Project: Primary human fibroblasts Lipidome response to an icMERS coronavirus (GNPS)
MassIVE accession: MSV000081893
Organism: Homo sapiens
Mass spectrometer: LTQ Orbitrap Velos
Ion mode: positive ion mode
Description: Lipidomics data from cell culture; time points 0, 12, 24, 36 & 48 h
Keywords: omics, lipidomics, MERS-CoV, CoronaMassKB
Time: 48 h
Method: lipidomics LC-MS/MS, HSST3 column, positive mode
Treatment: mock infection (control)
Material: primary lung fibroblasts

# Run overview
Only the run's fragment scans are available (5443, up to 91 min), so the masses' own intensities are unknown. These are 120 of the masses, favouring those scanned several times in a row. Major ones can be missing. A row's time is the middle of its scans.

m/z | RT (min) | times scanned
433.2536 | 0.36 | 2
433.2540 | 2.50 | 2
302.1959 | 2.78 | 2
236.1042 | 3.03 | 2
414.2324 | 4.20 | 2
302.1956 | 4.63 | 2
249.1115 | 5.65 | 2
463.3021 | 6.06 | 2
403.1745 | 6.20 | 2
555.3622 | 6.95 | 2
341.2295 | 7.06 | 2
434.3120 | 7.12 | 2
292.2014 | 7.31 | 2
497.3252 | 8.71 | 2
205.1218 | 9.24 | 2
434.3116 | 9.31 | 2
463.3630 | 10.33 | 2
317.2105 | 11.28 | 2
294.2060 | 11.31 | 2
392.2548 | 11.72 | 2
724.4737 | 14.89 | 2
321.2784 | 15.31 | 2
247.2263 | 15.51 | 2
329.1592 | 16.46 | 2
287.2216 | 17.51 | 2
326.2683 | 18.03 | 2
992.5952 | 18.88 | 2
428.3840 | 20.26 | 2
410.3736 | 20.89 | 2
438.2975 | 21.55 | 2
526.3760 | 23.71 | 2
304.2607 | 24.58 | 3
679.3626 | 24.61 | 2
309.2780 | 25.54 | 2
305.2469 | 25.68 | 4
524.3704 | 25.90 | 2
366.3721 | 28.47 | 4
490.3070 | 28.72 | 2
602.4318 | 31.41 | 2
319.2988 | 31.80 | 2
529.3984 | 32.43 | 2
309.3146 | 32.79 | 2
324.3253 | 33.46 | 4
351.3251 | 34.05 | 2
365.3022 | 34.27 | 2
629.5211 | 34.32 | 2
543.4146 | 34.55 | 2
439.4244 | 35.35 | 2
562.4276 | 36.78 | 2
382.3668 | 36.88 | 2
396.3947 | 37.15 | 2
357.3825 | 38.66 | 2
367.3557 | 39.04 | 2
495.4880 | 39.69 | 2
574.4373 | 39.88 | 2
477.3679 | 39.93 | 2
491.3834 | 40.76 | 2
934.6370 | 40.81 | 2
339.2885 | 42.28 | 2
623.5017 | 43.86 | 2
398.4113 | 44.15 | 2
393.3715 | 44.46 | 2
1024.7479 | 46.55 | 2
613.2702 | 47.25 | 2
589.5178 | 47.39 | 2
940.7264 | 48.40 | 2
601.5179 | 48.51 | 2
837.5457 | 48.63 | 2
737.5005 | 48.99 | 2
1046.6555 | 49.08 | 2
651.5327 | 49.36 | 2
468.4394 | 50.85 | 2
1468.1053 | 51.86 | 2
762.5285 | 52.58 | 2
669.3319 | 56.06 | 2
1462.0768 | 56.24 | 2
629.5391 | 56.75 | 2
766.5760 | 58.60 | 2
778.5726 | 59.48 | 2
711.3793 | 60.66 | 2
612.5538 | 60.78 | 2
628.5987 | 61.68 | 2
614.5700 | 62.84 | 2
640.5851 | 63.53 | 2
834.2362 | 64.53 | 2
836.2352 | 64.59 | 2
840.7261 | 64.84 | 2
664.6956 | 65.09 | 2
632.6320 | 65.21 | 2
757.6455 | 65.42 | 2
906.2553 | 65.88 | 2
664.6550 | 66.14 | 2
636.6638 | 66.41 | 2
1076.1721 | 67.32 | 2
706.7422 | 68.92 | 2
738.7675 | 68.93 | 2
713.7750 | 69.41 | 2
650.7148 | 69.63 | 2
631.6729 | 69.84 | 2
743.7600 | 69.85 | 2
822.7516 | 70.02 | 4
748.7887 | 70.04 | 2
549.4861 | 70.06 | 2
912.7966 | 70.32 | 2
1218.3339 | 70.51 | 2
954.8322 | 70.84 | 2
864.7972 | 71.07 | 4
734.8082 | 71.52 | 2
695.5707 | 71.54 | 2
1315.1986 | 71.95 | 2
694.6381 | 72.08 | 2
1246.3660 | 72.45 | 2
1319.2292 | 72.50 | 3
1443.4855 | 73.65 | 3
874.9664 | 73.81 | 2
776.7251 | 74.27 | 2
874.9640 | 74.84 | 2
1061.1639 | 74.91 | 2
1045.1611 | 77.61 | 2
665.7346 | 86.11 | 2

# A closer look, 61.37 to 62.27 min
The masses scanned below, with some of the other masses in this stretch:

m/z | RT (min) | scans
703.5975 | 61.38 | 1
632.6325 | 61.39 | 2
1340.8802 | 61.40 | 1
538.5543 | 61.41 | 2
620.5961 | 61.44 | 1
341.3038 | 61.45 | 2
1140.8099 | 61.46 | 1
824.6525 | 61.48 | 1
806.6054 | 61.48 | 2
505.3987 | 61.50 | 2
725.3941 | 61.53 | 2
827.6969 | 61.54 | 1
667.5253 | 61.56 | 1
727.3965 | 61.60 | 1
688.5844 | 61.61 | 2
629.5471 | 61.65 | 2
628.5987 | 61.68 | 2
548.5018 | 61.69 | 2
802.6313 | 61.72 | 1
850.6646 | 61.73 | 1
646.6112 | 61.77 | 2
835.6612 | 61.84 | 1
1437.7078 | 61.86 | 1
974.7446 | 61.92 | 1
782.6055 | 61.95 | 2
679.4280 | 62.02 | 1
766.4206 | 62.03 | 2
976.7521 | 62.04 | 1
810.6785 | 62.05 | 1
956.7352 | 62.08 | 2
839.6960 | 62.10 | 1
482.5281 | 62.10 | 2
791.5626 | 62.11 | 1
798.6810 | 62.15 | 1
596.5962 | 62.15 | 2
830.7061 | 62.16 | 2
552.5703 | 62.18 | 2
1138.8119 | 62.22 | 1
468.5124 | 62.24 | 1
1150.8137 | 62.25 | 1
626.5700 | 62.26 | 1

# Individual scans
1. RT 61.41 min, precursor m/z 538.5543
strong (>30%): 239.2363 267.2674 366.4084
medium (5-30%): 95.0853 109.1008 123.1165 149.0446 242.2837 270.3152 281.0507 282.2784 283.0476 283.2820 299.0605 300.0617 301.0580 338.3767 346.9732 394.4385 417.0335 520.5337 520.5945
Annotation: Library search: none. Candidate ion formulas, none certain: C35H72NO2+, score 0.47. Small ions: 123.1165 C9H15+, 109.1008 C8H13+, 95.0853 C7H11+.

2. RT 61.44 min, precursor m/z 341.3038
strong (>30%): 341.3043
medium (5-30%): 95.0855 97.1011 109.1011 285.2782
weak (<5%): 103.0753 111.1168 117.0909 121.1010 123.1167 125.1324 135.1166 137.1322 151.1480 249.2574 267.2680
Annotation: Probably MG 18:0, C21H42O4, as [M+H-H2O]+. Confidence 0.83.
Peaks: m/z 95.0855 C7H11+; m/z 97.1011 C7H13+; m/z 103.0753 C5H11O2+; m/z 109.1011 C8H13+; m/z 111.1168 C8H15+; m/z 117.0909 C6H13O2+; m/z 121.1010 C9H13+; m/z 123.1167 C9H15+; m/z 125.1324 C9H17+; m/z 135.1166 C10H15+; m/z 137.1322 C10H17+; m/z 151.1480 C11H19+; m/z 249.2574 C18H33+ loss of C3H8O3; m/z 267.2680 C18H35O+ loss of C3H6O2; m/z 285.2782 C18H37O2+ loss of C3H4O; m/z 341.3043 C21H41O3+ precursor

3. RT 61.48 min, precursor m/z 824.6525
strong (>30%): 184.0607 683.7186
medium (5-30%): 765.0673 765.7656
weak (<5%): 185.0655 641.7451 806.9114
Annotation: Tentative composition C48H91NO7P+. A better scan would help confirm this. Confidence 0.65.
Peaks: m/z 184.0607 C8H10NO4+

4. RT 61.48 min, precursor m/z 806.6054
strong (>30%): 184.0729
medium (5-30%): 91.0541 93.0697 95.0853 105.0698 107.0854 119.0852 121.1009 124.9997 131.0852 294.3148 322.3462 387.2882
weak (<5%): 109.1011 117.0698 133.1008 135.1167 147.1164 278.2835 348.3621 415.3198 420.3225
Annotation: Tentative composition C47H85NO7P+. Confidence 0.69.
Peaks: m/z 91.0541 C7H7+; m/z 93.0697 C7H9+; m/z 95.0853 C7H11+; m/z 105.0698 C8H9+; m/z 107.0854 C8H11+; m/z 119.0852 C9H11+; m/z 121.1009 C9H13+; m/z 124.9997 C2H6O4P+; m/z 131.0852 C10H11+; m/z 133.1008 C10H13+; m/z 184.0729 C5H15NO4P+; m/z 294.3148 C20H40N+; m/z 322.3462 C22H44N+; m/z 387.2882 C25H39O3+; m/z 415.3198 C27H43O3+

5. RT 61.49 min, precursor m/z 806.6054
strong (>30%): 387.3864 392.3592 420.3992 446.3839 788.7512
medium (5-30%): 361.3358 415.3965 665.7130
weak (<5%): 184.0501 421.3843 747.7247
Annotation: Tentative composition C47H85NO7P+. A better scan would help confirm this.

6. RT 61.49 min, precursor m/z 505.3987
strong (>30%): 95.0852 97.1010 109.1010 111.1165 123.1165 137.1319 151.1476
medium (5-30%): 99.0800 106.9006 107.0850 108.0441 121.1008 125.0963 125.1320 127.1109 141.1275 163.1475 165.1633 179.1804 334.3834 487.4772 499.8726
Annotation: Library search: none. Candidate ion formulas, none certain: C30H53N2O4+, score 0.59. The first would be C30H52N2O4 as [M+H]+. Assuming C30H53N2O4+: assigned ions: 165.1633 C12H21+, 163.1475 C12H19+, 151.1476 C11H19+, 141.1275 C9H17O+, 137.1319 C10H17+, 127.1109 C8H15O+, 125.1320 C9H17+, 125.0963 C8H13O+, 123.1165 C9H15+, 121.1008 C9H13+, 111.1165 C8H15+, 109.1010 C8H13+, 108.0441 C6H6NO+, 107.0850 C8H11+, 99.0800 C6H11O+, 97.1010 C7H13+, 95.0852 C7H11+.

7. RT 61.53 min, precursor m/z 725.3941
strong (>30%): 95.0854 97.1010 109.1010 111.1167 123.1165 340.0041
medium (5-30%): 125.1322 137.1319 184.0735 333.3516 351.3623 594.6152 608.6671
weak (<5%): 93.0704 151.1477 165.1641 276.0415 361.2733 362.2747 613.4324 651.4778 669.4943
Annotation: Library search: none. Formula: undetermined. Small ions: 137.1319 C10H17+, 125.1322 C9H17+, 123.1165 C9H15+, 111.1167 C8H15+, 109.1010 C8H13+, 97.1010 C7H13+, 95.0854 C7H11+.

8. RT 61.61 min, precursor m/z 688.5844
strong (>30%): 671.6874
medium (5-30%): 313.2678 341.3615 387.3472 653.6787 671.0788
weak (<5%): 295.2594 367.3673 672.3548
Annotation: Tentative composition C43H78NO5+. Some main peaks are unassigned, so the spectrum may be mixed.

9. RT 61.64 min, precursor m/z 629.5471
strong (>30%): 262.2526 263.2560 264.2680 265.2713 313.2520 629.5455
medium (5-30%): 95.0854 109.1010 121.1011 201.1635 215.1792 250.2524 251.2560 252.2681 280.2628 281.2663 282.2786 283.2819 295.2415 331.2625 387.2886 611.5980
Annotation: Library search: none. Formula: undetermined. Small ions: 121.1011 C9H13+, 109.1010 C8H13+, 95.0854 C7H11+.

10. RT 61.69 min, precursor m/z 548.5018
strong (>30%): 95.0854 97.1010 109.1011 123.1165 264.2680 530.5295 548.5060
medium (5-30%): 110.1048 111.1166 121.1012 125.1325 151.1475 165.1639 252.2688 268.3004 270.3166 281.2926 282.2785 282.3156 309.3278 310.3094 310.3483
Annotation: Cer 18:1;O2/17:2, C35H65NO3, [M+H]+; ceramide by its class-specific fragments.
Peaks: m/z 95.0854 C7H11+; m/z 97.1010 C7H13+; m/z 109.1011 C8H13+; m/z 111.1166 C8H15+; m/z 121.1012 C9H13+; m/z 123.1165 C9H15+; m/z 125.1325 C9H17+; m/z 151.1475 C11H19+; m/z 165.1639 C12H21+; m/z 252.2688 C17H34N+; m/z 264.2680 C18H34N+; m/z 268.3004 C18H38N+; m/z 270.3166 C18H40N+; m/z 282.2785 C18H36NO+; m/z 282.3156 C19H40N+; m/z 310.3094 C20H40NO+; m/z 310.3483 C21H44N+; m/z 548.5060 C35H66NO3+ precursor

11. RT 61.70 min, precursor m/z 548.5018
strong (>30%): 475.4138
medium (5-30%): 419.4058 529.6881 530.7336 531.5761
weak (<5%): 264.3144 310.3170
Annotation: Tentative composition C35H66NO3+. A better scan would help confirm this. Confidence 0.77.
Peaks: m/z 475.4138 C31H55O3+ loss of C4H11N

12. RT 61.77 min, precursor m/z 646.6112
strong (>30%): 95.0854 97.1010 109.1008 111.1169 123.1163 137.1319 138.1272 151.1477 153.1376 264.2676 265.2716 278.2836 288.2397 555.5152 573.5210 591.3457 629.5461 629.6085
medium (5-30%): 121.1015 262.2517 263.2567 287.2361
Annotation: [M+H]+ of Cer 42:3;O2, C42H79NO3 (rule-based lipid annotation). Sum composition; the individual chains are not resolved.
Peaks: m/z 95.0854 C7H11+; m/z 97.1010 C7H13+; m/z 109.1008 C8H13+; m/z 111.1169 C8H15+; m/z 121.1015 C9H13+; m/z 123.1163 C9H15+; m/z 137.1319 C10H17+; m/z 138.1272 C9H16N+; m/z 151.1477 C11H19+; m/z 262.2517 C18H32N+; m/z 264.2676 C18H34N+; m/z 278.2836 C19H36N+; m/z 287.2361 C20H31O+; m/z 573.5210 C38H69O3+ loss of C4H11N; m/z 629.6085 C42H79NO2+•

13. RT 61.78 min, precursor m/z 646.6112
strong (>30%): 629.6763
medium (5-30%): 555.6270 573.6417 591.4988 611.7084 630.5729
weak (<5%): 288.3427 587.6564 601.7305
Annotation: Tentative composition C42H80NO3+. A better scan would help confirm this. Some main peaks are unassigned, so the spectrum may be mixed.

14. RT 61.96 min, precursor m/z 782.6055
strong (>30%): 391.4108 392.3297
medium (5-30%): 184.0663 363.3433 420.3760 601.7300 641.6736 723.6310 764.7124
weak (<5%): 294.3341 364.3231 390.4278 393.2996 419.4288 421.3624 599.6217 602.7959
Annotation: Tentative composition C45H85NO7P+. Confidence 0.65.
Peaks: m/z 393.2996 C24H41O4+

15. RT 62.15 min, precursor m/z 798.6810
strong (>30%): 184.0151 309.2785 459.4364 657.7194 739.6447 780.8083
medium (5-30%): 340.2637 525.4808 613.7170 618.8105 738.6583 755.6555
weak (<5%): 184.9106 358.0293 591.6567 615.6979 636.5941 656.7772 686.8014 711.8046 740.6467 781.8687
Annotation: Composition C47H92NO8+; not identified further. A better scan would help confirm this.

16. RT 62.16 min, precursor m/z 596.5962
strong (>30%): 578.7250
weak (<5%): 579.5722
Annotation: Tentative composition C38H78NO3+. Some main peaks are unassigned, so the spectrum may be mixed.

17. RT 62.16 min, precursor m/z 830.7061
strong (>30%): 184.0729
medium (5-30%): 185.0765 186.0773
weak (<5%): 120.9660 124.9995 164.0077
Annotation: Tentative composition C47H97N3O6P+. This ion alone may not settle the call. Confidence 0.52.
Peaks: m/z 184.0729 C5H15NO4P+

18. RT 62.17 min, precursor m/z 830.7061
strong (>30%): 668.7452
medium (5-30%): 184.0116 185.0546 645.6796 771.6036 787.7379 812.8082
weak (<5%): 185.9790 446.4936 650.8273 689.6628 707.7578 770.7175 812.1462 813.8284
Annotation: Tentative composition C47H97N3O6P+. This ion alone may not settle the call.

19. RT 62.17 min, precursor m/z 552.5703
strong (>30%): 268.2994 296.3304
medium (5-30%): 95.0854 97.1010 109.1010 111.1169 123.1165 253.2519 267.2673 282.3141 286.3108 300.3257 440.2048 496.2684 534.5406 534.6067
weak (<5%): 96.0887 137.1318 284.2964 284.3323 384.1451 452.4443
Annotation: C36H74NO2+; most likely C36H73NO2 as [M+H]+. No structure assigned. Confidence 0.74.
Peaks: m/z 95.0854 C7H11+; m/z 97.1010 C7H13+; m/z 109.1010 C8H13+; m/z 111.1169 C8H15+; m/z 123.1165 C9H15+; m/z 137.1318 C10H17+; m/z 253.2519 C17H33O+; m/z 267.2673 C18H35O+; m/z 268.2994 C18H38N+; m/z 282.3141 C19H40N+; m/z 284.3323 C19H42N+; m/z 286.3108 C18H40NO+; m/z 296.3304 C20H42N+; m/z 300.3257 C19H42NO+; m/z 452.4443 C29H58NO2+
Ranked candidates for C36H73NO2 [M+H]+: N-(1-hydroxyoctadecan-2-yl)octadecanamide, CCCCCCCCCCCCCCCCCC(=O)NC(CO)CCCCCCCCCCCCCCCC, p=0.06; N-hydroxy-N-octadecyloctadecanamide, CCCCCCCCCCCCCCCCCCN(O)C(=O)CCCCCCCCCCCCCCCCC, p=0.05; not listed, p=0.89

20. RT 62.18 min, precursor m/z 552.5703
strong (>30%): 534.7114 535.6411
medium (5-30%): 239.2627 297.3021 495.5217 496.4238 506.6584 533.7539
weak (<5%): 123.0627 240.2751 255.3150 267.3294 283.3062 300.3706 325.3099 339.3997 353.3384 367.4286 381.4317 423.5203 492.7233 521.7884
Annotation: Tentative composition C36H74NO2+. A better scan would help confirm this.

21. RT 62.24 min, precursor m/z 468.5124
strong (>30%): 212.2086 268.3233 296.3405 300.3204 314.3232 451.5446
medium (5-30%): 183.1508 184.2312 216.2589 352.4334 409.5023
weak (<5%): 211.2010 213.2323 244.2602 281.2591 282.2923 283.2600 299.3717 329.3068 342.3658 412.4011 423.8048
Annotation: Tentative composition C31H66NO+. Some main peaks are unassigned, so the spectrum may be mixed.

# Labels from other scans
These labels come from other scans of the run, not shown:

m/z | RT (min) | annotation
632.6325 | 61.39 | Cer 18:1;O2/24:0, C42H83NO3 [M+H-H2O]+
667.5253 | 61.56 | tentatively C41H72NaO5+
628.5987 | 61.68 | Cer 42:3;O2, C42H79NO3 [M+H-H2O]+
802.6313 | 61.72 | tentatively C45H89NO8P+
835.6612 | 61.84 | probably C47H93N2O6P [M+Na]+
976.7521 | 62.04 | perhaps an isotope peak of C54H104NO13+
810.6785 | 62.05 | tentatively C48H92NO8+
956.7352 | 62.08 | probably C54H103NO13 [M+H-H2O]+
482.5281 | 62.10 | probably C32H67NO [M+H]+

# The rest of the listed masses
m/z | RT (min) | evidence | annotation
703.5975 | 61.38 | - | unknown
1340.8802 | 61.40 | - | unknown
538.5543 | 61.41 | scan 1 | unknown
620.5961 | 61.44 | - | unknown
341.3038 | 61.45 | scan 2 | likely MG 18:0, C21H42O4 [M+H-H2O]+
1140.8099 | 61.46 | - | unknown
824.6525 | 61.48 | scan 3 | tentatively C48H91NO7P+
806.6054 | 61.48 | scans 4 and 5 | tentatively C47H85NO7P+
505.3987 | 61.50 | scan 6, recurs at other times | unknown (perhaps background, or a peak's tail)
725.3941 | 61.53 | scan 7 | unknown
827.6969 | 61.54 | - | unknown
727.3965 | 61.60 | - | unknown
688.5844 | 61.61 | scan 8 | tentatively C43H78NO5+ (the spectrum may be mixed)
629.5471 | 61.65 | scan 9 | unknown
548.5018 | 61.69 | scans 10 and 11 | Cer 18:1;O2/17:2, C35H65NO3 [M+H]+
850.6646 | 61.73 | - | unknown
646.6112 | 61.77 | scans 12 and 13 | Cer 42:3;O2, C42H79NO3 [M+H]+
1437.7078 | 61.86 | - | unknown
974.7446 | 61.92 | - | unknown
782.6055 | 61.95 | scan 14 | tentatively C45H85NO7P+
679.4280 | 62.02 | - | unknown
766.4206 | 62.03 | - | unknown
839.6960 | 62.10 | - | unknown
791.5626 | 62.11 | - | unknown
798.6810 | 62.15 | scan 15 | probably C47H92NO8+
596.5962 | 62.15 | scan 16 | tentatively C38H78NO3+ (the spectrum may be mixed)
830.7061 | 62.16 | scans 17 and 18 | tentatively C47H97N3O6P+
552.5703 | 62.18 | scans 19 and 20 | probably C36H73NO2 [M+H]+
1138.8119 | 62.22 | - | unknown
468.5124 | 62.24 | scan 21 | tentatively C31H66NO+ (the spectrum may be mixed)
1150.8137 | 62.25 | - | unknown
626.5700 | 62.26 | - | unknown